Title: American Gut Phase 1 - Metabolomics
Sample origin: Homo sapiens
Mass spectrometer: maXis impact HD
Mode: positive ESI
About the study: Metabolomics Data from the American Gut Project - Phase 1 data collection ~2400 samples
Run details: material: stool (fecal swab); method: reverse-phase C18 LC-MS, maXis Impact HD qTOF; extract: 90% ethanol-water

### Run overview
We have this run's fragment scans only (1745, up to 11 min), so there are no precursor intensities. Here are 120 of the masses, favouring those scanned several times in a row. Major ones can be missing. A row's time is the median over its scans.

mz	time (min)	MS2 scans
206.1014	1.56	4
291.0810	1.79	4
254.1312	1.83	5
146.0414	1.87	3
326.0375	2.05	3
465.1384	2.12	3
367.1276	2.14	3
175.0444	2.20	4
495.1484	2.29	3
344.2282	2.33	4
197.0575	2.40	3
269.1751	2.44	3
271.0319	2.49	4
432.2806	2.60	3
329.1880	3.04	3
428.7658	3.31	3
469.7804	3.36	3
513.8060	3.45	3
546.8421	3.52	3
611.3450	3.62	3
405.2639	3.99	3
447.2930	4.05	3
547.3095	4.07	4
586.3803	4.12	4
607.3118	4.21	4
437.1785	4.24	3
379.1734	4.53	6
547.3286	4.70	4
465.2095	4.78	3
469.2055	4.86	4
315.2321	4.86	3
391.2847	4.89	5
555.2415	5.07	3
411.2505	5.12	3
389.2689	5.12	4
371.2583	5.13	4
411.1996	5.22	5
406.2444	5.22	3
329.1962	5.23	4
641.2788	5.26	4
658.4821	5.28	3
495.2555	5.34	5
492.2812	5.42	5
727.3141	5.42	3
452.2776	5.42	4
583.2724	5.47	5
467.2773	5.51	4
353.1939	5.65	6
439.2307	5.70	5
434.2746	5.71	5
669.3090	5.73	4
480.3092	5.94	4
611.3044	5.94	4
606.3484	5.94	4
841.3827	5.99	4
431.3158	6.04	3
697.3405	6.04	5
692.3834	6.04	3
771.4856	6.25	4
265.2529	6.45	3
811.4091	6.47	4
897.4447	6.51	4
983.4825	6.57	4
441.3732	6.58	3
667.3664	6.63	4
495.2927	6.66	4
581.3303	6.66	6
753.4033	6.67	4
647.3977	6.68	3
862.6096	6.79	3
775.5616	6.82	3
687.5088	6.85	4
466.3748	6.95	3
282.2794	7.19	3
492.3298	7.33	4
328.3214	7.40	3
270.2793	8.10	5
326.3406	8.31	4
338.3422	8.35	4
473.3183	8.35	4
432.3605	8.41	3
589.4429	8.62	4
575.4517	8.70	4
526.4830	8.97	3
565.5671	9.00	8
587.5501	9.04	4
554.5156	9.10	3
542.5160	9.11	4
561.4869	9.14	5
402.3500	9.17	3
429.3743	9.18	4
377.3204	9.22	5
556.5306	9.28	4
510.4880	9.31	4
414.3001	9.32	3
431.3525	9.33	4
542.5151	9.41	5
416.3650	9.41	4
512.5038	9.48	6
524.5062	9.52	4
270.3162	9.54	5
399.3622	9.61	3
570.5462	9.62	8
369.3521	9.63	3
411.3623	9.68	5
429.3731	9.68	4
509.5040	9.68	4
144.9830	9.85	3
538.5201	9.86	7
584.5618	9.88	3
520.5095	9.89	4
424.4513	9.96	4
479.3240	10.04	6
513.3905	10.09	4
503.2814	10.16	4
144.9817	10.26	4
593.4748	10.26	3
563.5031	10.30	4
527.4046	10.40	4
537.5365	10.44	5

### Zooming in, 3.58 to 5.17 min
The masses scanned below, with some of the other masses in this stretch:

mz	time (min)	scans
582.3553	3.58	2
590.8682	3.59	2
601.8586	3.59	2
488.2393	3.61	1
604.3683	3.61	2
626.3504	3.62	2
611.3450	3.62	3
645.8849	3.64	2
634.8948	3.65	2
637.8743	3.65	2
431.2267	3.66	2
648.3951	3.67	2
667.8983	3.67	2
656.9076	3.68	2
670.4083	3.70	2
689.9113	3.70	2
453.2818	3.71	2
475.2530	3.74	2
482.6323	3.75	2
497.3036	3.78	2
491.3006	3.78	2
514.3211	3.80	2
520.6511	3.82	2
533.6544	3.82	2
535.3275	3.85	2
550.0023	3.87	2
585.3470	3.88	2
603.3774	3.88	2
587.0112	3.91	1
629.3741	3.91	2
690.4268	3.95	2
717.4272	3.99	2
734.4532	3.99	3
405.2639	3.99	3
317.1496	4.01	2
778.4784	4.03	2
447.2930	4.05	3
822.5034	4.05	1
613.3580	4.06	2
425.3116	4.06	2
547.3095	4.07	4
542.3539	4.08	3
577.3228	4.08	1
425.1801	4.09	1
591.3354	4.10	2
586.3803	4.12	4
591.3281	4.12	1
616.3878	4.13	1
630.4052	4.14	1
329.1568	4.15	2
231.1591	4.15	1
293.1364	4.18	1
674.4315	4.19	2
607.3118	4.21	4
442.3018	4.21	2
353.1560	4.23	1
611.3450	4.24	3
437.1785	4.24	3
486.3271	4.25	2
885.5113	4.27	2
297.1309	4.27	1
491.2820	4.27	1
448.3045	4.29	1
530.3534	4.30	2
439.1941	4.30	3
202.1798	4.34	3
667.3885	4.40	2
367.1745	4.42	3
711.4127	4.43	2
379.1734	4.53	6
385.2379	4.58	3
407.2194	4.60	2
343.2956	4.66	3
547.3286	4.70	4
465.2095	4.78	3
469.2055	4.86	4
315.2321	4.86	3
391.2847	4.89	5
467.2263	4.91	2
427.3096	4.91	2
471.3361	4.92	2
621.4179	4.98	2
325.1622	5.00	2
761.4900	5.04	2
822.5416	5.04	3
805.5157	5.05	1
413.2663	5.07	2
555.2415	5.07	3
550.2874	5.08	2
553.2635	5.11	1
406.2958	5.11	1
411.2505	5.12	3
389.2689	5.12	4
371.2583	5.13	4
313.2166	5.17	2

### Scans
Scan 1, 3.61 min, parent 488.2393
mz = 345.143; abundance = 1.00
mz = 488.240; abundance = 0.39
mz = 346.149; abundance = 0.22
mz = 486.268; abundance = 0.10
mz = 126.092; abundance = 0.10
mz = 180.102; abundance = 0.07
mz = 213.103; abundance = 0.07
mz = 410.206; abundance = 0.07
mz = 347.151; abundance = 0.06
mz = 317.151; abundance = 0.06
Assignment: Ion formula C25H34N3O7+; adduct and structure open.
Peak assignments:
- 126.092 C7H12NO+
- 180.102 C10H14NO2+
- 317.151 C22H21O2+
- 345.143 C18H21N2O5+
- 410.206 C23H28N3O4+
- 488.240 precursor

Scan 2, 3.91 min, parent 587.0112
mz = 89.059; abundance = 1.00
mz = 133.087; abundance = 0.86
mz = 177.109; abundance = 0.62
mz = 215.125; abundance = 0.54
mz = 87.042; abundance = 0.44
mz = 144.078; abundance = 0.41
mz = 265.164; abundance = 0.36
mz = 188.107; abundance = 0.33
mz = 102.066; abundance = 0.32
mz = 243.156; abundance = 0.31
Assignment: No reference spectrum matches. Formula: undetermined. Low-mass fragments fit 133.087 C6H13O3+, 89.059 C4H9O2+.

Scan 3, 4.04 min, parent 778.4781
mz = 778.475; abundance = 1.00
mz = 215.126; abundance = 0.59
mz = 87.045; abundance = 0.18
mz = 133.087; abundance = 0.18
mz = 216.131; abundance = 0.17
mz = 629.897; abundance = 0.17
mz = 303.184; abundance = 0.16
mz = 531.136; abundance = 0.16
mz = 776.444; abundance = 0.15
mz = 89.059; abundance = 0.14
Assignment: Ion formula C35H72NO17+; adduct and structure open. This scan alone may not settle the call.

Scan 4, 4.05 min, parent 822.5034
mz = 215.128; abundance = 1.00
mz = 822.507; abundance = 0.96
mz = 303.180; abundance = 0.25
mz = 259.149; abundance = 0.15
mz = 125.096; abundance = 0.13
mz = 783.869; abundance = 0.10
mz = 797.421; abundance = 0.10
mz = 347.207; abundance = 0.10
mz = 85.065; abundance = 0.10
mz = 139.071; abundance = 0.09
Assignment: Ion C37H76NO18+, likely [M+NH4]+ of C37H72O18; structure open. This scan alone may not settle the call.
Ranked candidates for C37H72O18 [M+NH4]+:
- 16% O=C(O)CCCCCCCC(=O)OCCOCCOCCOCCOCCOCCOCCOCCOCCOCCOCCOCCOCCOCCO (in silico)
- 84% not listed
Peak assignments:
- 85.065 C5H9O+
- 125.096 C8H13O+
- 215.128 C11H19O4+
- 303.180 C15H27O6+
- 347.207 C17H31O7+
- 822.507 precursor

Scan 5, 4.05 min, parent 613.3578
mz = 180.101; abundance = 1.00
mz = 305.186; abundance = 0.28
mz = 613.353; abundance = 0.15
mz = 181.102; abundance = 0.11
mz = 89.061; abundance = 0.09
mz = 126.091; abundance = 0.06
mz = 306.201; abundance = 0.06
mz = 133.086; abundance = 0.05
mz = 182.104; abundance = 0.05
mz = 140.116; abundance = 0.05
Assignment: Ion C33H49N4O7+, likely [M+H]+ of C33H48N4O7; structure open. This scan alone may not settle the call.
Peak assignments:
- 126.091 C7H12NO+
- 180.101 C10H14NO2+
- 305.186 C17H25N2O3+
- 306.201 C13H28N3O5+
- 613.353 precursor

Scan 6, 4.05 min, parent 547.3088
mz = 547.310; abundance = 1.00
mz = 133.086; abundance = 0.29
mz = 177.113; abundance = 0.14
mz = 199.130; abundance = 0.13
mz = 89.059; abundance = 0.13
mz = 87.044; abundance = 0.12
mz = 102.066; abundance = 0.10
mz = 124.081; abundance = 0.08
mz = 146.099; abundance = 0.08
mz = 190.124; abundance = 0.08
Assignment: Tentative composition C27H47O11+. This scan alone may not settle the call.

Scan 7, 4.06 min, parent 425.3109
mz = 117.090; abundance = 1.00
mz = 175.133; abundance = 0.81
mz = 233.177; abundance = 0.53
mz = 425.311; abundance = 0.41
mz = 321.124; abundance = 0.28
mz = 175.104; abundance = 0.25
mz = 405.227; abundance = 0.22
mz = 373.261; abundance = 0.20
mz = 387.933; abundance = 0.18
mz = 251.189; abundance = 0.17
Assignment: Tentative composition C21H45O8+.

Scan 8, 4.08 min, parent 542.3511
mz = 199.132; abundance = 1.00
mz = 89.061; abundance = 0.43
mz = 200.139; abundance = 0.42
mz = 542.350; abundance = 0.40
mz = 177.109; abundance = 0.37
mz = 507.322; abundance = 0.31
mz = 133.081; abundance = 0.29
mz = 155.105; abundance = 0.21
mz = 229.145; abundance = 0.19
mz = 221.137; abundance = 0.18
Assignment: Tentative composition C25H52NO11+. This scan alone may not settle the call.

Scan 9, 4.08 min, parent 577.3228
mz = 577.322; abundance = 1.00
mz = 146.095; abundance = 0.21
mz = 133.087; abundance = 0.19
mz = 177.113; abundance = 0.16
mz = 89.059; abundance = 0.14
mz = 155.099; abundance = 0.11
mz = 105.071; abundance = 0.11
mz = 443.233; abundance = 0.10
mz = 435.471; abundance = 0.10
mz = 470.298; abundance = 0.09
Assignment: Tentative composition C28H49O12+. This scan alone may not settle the call.

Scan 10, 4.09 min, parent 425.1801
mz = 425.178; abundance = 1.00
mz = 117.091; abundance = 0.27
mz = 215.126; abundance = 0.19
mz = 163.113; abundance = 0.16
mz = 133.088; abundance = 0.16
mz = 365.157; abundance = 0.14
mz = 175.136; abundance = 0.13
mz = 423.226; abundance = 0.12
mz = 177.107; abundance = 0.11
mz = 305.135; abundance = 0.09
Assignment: Tentative composition C19H30NaO9+. This scan alone may not settle the call.

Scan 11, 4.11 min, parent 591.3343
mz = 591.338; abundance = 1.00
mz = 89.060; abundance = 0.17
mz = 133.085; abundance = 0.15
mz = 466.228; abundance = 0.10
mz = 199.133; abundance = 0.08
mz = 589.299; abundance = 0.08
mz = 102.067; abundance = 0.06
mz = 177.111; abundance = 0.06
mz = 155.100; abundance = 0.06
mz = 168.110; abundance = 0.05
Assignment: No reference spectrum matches. Formula: undetermined. Low-mass fragments fit 89.060 C4H9O2+.

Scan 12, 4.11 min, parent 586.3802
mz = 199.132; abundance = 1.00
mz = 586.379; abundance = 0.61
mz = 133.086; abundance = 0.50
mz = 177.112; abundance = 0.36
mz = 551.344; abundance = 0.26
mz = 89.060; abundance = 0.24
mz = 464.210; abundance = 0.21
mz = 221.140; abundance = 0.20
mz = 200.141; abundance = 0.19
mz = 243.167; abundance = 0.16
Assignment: Tentative composition C27H56NO12+. This scan alone may not settle the call.
Peak assignments:
- 89.060 C4H9O2+
- 133.086 C6H13O3+
- 177.112 C8H17O4+
- 199.132 C11H19O3+
- 221.140 C13H19NO2+•
- 551.344 C27H51O11+
- 586.379 precursor

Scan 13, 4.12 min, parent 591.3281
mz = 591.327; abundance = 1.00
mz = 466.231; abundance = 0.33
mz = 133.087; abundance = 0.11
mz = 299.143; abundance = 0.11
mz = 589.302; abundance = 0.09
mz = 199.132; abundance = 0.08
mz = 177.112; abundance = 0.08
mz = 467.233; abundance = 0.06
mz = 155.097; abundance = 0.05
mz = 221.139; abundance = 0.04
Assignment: Tentative composition C29H52O10P+.
Ranked candidates for C29H51O10P [M+H]+:
- 14% CCCCCCCCCCc1ccc(OCC2COCCOCCOCCOCCOCCO2)c(P(=O)(O)O)c1
- 3% CCCCCCCCCCc1cccc(P(=O)(O)O)c1OCC1COCCOCCOCCOCCOCCO1
- 83% not listed
Peak assignments:
- 177.112 C8H17O4+
- 199.132 C11H19O3+
- 299.143 C22H19O+
- 591.327 precursor

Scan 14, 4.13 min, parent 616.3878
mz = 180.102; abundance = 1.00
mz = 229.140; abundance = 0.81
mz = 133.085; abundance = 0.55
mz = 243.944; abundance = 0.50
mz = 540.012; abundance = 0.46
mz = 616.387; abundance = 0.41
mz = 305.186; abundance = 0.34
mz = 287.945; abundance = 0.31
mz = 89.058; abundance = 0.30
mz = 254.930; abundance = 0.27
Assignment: Tentative composition C28H58NO13+. This scan alone may not settle the call. Much of the strong signal is not assigned to this ion.

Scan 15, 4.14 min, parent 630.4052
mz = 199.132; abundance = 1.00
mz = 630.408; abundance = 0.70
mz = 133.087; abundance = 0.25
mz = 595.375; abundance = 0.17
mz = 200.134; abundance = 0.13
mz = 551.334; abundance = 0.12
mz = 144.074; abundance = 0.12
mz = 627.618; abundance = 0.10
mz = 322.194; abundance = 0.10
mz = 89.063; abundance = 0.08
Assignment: Ion C29H60NO13+, likely [M+NH4]+ of C29H56O13; structure open. This scan alone may not settle the call.
Peak assignments:
- 199.132 C11H19O3+
- 630.408 precursor

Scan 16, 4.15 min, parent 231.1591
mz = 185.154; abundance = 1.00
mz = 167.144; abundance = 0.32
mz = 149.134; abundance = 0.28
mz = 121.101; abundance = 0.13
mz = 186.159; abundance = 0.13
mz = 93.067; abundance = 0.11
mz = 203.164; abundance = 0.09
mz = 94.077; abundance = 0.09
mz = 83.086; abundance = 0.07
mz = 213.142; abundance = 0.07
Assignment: Ion C12H23O4+, likely [M+H]+ of C12H22O4; structure open. This scan alone may not settle the call.
Peak assignments:
- 83.086 C6H11+
- 121.101 C9H13+
- 185.154 C11H21O2+
- 203.164 C11H23O3+

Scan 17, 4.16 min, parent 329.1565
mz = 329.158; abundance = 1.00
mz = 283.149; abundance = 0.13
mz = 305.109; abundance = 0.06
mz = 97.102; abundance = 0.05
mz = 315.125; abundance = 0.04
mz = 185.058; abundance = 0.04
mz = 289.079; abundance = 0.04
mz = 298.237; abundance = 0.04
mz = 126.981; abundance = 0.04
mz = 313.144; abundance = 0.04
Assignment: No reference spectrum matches. Formula: undetermined. Low-mass fragments fit 97.102 C7H13+.

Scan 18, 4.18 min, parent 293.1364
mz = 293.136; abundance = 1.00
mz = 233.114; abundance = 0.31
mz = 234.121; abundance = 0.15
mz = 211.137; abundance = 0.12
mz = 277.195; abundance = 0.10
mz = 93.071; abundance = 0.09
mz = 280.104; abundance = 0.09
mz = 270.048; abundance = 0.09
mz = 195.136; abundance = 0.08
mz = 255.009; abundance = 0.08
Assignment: Tentative composition C14H22NaO5+.

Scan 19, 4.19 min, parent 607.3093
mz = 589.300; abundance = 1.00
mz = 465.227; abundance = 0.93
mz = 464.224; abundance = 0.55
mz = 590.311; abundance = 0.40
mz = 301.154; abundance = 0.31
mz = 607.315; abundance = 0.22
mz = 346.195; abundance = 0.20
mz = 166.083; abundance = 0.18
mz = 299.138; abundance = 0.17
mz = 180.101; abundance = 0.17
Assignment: Ion C33H43N4O7+, likely [M+H]+ of C33H42N4O7; structure open. This scan alone may not settle the call.
Peak assignments:
- 166.083 C4H12N3O4+
- 180.101 C10H14NO2+
- 299.138 C17H19N2O3+
- 301.154 C17H21N2O3+
- 346.195 C15H28N3O6+
- 464.224 C31H30NO3+
- 465.227 C28H33O6+
- 589.300 C33H41N4O6+
- 590.311 C33H42N4O6+•

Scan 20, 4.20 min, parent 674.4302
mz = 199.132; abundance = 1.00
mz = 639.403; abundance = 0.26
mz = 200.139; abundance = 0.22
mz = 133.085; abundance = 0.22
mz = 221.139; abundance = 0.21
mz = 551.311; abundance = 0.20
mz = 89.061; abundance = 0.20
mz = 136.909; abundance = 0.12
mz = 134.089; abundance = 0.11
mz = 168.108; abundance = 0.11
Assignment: Ion C31H64NO14+, likely [M+NH4]+ of C31H60O14; structure open. This scan alone may not settle the call.
Peak assignments:
- 133.085 C6H13O3+
- 199.132 C11H19O3+
- 221.139 C10H21O5+

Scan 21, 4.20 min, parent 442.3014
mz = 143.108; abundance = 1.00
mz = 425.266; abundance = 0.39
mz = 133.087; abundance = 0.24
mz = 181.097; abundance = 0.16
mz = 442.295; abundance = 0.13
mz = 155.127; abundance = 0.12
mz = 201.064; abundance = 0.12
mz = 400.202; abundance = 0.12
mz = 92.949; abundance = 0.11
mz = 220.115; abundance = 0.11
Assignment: Tentative composition C20H44NO9+. This scan alone may not settle the call. Much of the strong signal is not assigned to this ion.

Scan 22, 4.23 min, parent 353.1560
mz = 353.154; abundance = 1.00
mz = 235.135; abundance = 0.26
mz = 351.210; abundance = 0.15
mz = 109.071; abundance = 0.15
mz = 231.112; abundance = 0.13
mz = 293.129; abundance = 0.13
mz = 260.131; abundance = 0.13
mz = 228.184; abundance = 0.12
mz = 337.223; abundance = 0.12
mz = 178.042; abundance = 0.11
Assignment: Tentative composition C16H26NaO7+. This scan alone may not settle the call.

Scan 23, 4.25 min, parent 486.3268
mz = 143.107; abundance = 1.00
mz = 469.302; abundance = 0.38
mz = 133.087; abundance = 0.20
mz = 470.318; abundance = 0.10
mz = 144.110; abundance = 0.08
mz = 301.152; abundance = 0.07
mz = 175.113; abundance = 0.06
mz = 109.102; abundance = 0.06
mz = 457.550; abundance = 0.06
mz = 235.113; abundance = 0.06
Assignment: Ion C22H48NO10+, likely [M+NH4]+ of C22H44O10; structure open. This scan alone may not settle the call.
Ranked candidates for C22H44O10 [M+NH4]+:
- 38% CCCCCC(=O)OCCOCCOCCOCCOCCOCCOCCOCCO
- 62% not listed
Peak assignments:
- 143.107 C8H15O2+
- 469.302 C22H45O10+

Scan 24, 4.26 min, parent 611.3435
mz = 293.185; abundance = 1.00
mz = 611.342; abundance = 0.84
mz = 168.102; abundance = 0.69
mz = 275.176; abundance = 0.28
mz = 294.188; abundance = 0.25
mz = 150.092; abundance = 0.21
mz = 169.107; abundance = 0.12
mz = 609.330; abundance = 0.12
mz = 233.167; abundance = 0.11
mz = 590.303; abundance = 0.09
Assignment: Ion C33H47N4O7+, likely [M+H]+ of C33H46N4O7; structure open. Class: Tetrapyrroles and derivatives. This scan alone may not settle the call.
Peak assignments:
- 168.102 C9H14NO2+
- 275.176 C16H23N2O2+
- 293.185 C16H25N2O3+
- 611.342 precursor

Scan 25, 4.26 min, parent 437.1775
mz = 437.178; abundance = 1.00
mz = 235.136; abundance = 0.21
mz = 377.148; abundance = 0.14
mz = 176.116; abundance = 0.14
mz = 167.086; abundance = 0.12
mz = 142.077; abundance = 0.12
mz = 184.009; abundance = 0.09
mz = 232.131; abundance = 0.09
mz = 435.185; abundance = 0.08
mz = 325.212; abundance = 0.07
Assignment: Tentative composition C20H30NaO9+. This scan alone may not settle the call.

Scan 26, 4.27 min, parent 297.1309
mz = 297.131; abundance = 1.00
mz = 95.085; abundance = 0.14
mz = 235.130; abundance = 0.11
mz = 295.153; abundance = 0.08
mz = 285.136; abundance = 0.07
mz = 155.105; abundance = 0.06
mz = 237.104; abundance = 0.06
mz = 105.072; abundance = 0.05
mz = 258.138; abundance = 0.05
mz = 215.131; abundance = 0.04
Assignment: Tentative composition C13H22NaO6+.

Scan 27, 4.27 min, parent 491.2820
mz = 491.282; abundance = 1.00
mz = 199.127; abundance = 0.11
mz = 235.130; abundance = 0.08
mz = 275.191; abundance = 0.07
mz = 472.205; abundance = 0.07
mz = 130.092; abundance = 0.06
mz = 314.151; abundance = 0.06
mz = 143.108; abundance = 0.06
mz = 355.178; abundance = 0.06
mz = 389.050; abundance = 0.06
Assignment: Elutes with scan 23, and together they fit one molecule, C22H44O10, as [M+NH4]+ there and [M+Na]+ here. The ion is then C22H44NaO10+.

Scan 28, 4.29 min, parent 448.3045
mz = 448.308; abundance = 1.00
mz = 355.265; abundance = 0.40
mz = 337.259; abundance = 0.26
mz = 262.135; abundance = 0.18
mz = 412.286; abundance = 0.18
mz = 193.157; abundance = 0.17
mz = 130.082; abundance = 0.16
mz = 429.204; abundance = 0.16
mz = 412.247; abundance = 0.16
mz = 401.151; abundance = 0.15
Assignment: Tentative composition C26H42NO5+.

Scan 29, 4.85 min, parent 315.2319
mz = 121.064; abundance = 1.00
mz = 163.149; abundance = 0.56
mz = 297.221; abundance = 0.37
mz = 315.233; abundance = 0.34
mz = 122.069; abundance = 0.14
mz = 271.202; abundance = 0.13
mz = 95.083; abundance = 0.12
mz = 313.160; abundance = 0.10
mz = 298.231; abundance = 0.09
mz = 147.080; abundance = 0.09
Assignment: Ion C21H31O2+, likely [M+H]+ of C21H30O2; structure open. Class: Steroids and steroid derivatives.
Ranked candidates for C21H30O2 [M+H]+:
- 11% CC(O)C1CCC2C3CCC4=CC(=O)C=CC4(C)C3CCC12C (in silico)
- 6% CCC1(O)CCC2C3CCC4=CC(=O)C=CC4(C)C3CCC21C
- 83% not listed
Peak assignments:
- 121.064 C8H9O+
- 147.080 C10H11O+
- 297.221 C21H29O+
- 315.233 precursor

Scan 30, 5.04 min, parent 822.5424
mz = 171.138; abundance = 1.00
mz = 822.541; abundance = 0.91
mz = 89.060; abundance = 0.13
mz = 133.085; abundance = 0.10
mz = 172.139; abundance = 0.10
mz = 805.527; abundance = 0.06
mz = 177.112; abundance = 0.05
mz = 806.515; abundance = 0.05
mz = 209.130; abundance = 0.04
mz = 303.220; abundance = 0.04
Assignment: Likely CCCCCCCC(=O)OCCOCCOCCOCCOCCOCCOCCOCCOCCOCCOCCOCCOCCOCCOCCO (C38H76O17, [M+NH4]+). Class: Fatty Acyls.
Ranked candidates for C38H76O17 [M+NH4]+:
- 71% CCCCCCCC(=O)OCCOCCOCCOCCOCCOCCOCCOCCOCCOCCOCCOCCOCCOCCOCCO
- 4% CCCCC(CC)C(=O)OCCOCCOCCOCCOCCOCCOCCOCCOCCOCCOCCOCCOCCOCCOCCO
- 25% not listed
Peak assignments:
- 89.060 C4H9O2+ from *CCOCCO
- 133.085 C6H13O3+ from *CCOCCOCCO
- 171.138 C10H19O2+ from *CCOC(=O)CCCCCCC
- 177.112 C8H17O4+ from *CCOCCOCCOCCO
- 822.541 precursor

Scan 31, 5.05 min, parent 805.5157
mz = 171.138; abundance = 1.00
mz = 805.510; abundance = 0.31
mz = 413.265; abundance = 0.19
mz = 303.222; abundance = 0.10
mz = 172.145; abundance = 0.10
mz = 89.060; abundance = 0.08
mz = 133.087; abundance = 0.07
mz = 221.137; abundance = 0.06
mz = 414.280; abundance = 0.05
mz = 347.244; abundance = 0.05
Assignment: Appears at about the same time as scan 30, and the two masses fit one molecule, C38H76O17, as [M+NH4]+ there and [M+H]+ here. The ion is then C38H77O17+.
Ranked candidates for C38H76O17 [M+H]+:
- 14% CCCCC(CC)C(=O)OCCOCCOCCOCCOCCOCCOCCOCCOCCOCCOCCOCCOCCOCCOCCO
- 9% CCCCCCCC(=O)OCCOCCOCCOCCOCCOCCOCCOCCOCCOCCOCCOCCOCCOCCOCCO
- 77% not listed
Peak assignments:
- 89.060 C4H9O2+
- 171.138 C10H19O2+
- 221.137 C10H21O5+
- 347.244 C18H35O6+
- 805.510 precursor

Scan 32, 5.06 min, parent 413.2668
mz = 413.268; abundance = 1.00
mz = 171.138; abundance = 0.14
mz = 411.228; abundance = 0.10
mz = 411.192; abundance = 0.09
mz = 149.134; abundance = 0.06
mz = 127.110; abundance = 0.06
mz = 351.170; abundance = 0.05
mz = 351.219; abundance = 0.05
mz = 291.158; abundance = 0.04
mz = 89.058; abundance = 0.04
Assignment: Tentative composition C24H38NaO4+. This scan alone may not settle the call.

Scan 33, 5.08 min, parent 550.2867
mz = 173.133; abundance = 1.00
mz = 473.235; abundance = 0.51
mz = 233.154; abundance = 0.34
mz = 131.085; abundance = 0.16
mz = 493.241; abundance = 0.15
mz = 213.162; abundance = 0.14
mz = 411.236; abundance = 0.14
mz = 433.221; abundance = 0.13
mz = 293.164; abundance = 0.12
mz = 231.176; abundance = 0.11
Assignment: Tentative composition C25H44NO12+. This scan alone may not settle the call.
Peak assignments:
- 131.085 C10H11+
- 173.133 C13H17+
- 213.162 C16H21+
- 233.154 C15H21O2+
- 411.236 C22H35O7+
- 433.221 C24H33O7+
- 473.235 C23H37O10+

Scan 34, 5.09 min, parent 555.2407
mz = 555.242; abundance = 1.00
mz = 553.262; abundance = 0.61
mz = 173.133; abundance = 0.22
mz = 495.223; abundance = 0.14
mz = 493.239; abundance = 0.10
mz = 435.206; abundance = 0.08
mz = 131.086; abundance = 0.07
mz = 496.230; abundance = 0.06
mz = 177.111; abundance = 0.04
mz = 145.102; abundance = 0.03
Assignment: Tentative composition C25H40NaO12+. This scan alone may not settle the call.

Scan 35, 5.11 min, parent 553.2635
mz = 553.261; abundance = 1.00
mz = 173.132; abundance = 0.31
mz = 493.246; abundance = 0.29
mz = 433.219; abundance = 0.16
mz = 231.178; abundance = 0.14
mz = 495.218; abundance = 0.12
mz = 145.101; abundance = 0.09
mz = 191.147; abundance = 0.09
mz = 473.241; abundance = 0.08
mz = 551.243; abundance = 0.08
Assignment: Ion formula C26H42NaO11+; adduct and structure open. This scan alone may not settle the call.

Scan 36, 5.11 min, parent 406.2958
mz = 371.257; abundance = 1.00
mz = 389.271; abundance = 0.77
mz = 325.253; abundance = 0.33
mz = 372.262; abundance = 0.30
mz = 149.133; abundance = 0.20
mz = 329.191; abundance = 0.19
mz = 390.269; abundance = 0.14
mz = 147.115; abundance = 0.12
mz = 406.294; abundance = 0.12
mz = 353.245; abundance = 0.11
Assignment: Ion formula C24H40NO4+; adduct and structure open. This scan alone may not settle the call.

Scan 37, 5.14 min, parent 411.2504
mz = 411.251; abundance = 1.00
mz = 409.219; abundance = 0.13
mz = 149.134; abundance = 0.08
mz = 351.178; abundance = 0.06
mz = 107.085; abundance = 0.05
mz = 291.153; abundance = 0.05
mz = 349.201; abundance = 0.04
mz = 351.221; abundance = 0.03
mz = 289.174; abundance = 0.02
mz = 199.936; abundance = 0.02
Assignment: Tentative composition C24H36NaO4+. This scan alone may not settle the call.

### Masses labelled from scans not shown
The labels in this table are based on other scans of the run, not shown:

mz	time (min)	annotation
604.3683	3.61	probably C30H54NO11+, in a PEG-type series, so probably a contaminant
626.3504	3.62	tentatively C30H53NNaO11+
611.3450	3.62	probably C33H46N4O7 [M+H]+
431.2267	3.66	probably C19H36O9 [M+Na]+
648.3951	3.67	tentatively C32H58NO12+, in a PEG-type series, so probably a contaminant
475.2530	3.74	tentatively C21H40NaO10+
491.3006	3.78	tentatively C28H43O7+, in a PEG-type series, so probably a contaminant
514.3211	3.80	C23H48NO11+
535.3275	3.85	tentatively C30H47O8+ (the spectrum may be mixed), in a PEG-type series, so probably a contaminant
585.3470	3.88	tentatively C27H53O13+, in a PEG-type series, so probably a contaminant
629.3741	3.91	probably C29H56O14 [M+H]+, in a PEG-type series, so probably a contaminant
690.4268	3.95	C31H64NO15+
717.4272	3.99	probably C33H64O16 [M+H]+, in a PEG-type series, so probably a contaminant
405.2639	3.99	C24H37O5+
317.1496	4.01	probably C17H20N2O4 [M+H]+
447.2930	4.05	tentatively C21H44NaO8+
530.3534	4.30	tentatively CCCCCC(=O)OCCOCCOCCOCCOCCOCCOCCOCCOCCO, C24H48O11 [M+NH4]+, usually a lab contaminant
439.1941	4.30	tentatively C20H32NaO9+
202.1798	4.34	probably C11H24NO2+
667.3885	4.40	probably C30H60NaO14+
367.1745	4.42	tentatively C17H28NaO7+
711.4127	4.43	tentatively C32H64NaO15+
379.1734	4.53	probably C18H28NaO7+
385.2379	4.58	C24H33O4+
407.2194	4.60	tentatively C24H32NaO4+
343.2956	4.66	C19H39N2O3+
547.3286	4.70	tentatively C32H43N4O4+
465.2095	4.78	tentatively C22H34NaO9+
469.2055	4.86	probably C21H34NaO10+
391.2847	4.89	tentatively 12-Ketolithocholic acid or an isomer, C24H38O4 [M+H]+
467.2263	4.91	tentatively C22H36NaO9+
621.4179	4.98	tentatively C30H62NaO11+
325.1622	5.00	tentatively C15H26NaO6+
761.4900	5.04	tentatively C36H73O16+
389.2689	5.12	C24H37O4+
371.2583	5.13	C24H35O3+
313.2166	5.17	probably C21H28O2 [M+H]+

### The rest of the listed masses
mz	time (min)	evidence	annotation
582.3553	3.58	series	probably an ethoxylated polymer, one of a series with steps of C2H4O
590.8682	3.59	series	probably an ethoxylated polymer, one of a series with steps of C2H4O
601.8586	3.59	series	probably an ethoxylated polymer, one of a series with steps of C2H4O
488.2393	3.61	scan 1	C25H34N3O7+
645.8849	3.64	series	probably an ethoxylated polymer, one of a series with steps of C2H4O
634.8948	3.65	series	probably an ethoxylated polymer, one of a series with steps of C2H4O
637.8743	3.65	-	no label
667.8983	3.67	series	probably an ethoxylated polymer, one of a series with steps of C2H4O
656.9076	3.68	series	probably an ethoxylated polymer, one of a series with steps of C2H4O
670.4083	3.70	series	probably an ethoxylated polymer, one of a series with steps of C2H4O
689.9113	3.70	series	probably an ethoxylated polymer, one of a series with steps of C2H4O
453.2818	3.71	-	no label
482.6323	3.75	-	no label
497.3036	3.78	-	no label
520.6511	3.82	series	probably an ethoxylated polymer, one of a series with steps of C2H4O
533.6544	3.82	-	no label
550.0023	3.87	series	probably an ethoxylated polymer, one of a series with steps of C2H4O
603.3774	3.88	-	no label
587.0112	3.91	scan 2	no label
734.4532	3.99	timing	probably [M+NH4]+ of the molecule that gives 717.4272 (C33H64O16), in a PEG-type series, so probably a contaminant
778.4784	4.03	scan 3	probably C35H72NO17+
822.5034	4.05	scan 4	probably C37H72O18 [M+NH4]+
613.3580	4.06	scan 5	probably C33H48N4O7 [M+H]+
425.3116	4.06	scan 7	tentatively C21H45O8+
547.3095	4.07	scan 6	tentatively C27H47O11+
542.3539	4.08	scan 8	tentatively C25H52NO11+
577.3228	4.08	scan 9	tentatively C28H49O12+
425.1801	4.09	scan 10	tentatively C19H30NaO9+
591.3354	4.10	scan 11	no label
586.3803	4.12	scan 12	tentatively C27H56NO12+
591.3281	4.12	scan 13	tentatively C29H52O10P+
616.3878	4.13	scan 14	tentatively C28H58NO13+ (the spectrum may be mixed)
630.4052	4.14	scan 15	probably C29H56O13 [M+NH4]+
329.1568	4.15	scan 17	no label
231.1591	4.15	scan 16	probably C12H22O4 [M+H]+
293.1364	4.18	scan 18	tentatively C14H22NaO5+
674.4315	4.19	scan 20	probably C31H60O14 [M+NH4]+
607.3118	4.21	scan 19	probably C33H42N4O7 [M+H]+
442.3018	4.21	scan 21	tentatively C20H44NO9+ (the spectrum may be mixed)
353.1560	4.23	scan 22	tentatively C16H26NaO7+
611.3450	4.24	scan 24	probably C33H46N4O7 [M+H]+
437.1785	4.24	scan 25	tentatively C20H30NaO9+
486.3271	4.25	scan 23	probably C22H44O10 [M+NH4]+
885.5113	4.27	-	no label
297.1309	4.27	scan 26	tentatively C13H22NaO6+
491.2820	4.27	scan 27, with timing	probably [M+Na]+ of the molecule that gives 486.3271 (C22H44O10)
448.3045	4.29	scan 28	tentatively C26H42NO5+
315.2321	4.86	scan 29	probably C21H30O2 [M+H]+
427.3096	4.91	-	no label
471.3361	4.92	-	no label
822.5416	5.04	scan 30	likely CCCCCCCC(=O)OCCOCCOCCOCCOCCOCCOCCOCCOCCOCCOCCOCCOCCOCCOCCO, C38H76O17 [M+NH4]+, usually a lab contaminant
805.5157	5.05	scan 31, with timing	probably [M+H]+ of the molecule that gives 822.5416 (C38H76O17), usually a lab contaminant
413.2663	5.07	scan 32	tentatively C24H38NaO4+
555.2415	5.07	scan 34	tentatively C25H40NaO12+
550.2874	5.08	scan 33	tentatively C25H44NO12+
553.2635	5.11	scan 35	probably C26H42NaO11+
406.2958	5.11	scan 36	probably C24H40NO4+
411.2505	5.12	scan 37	tentatively C24H36NaO4+

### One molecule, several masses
- At 3.99 min, 2 masses probably come from one molecule, C33H64O16, in a PEG-type series, so probably a contaminant: 717.4272 [M+H]+ and 734.4532 [M+NH4]+.
- At 4.25 min, 2 masses probably come from one molecule, C22H44O10: 486.3271 [M+NH4]+ and 491.2820 [M+Na]+.
- At 5.04 min, 2 masses probably come from one molecule, likely CCCCCCCC(=O)OCCOCCOCCOCCOCCOCCOCCOCCOCCOCCOCCOCCOCCOCCOCCO (C38H76O17), usually a lab contaminant: 822.5416 [M+NH4]+ and 805.5157 [M+H]+.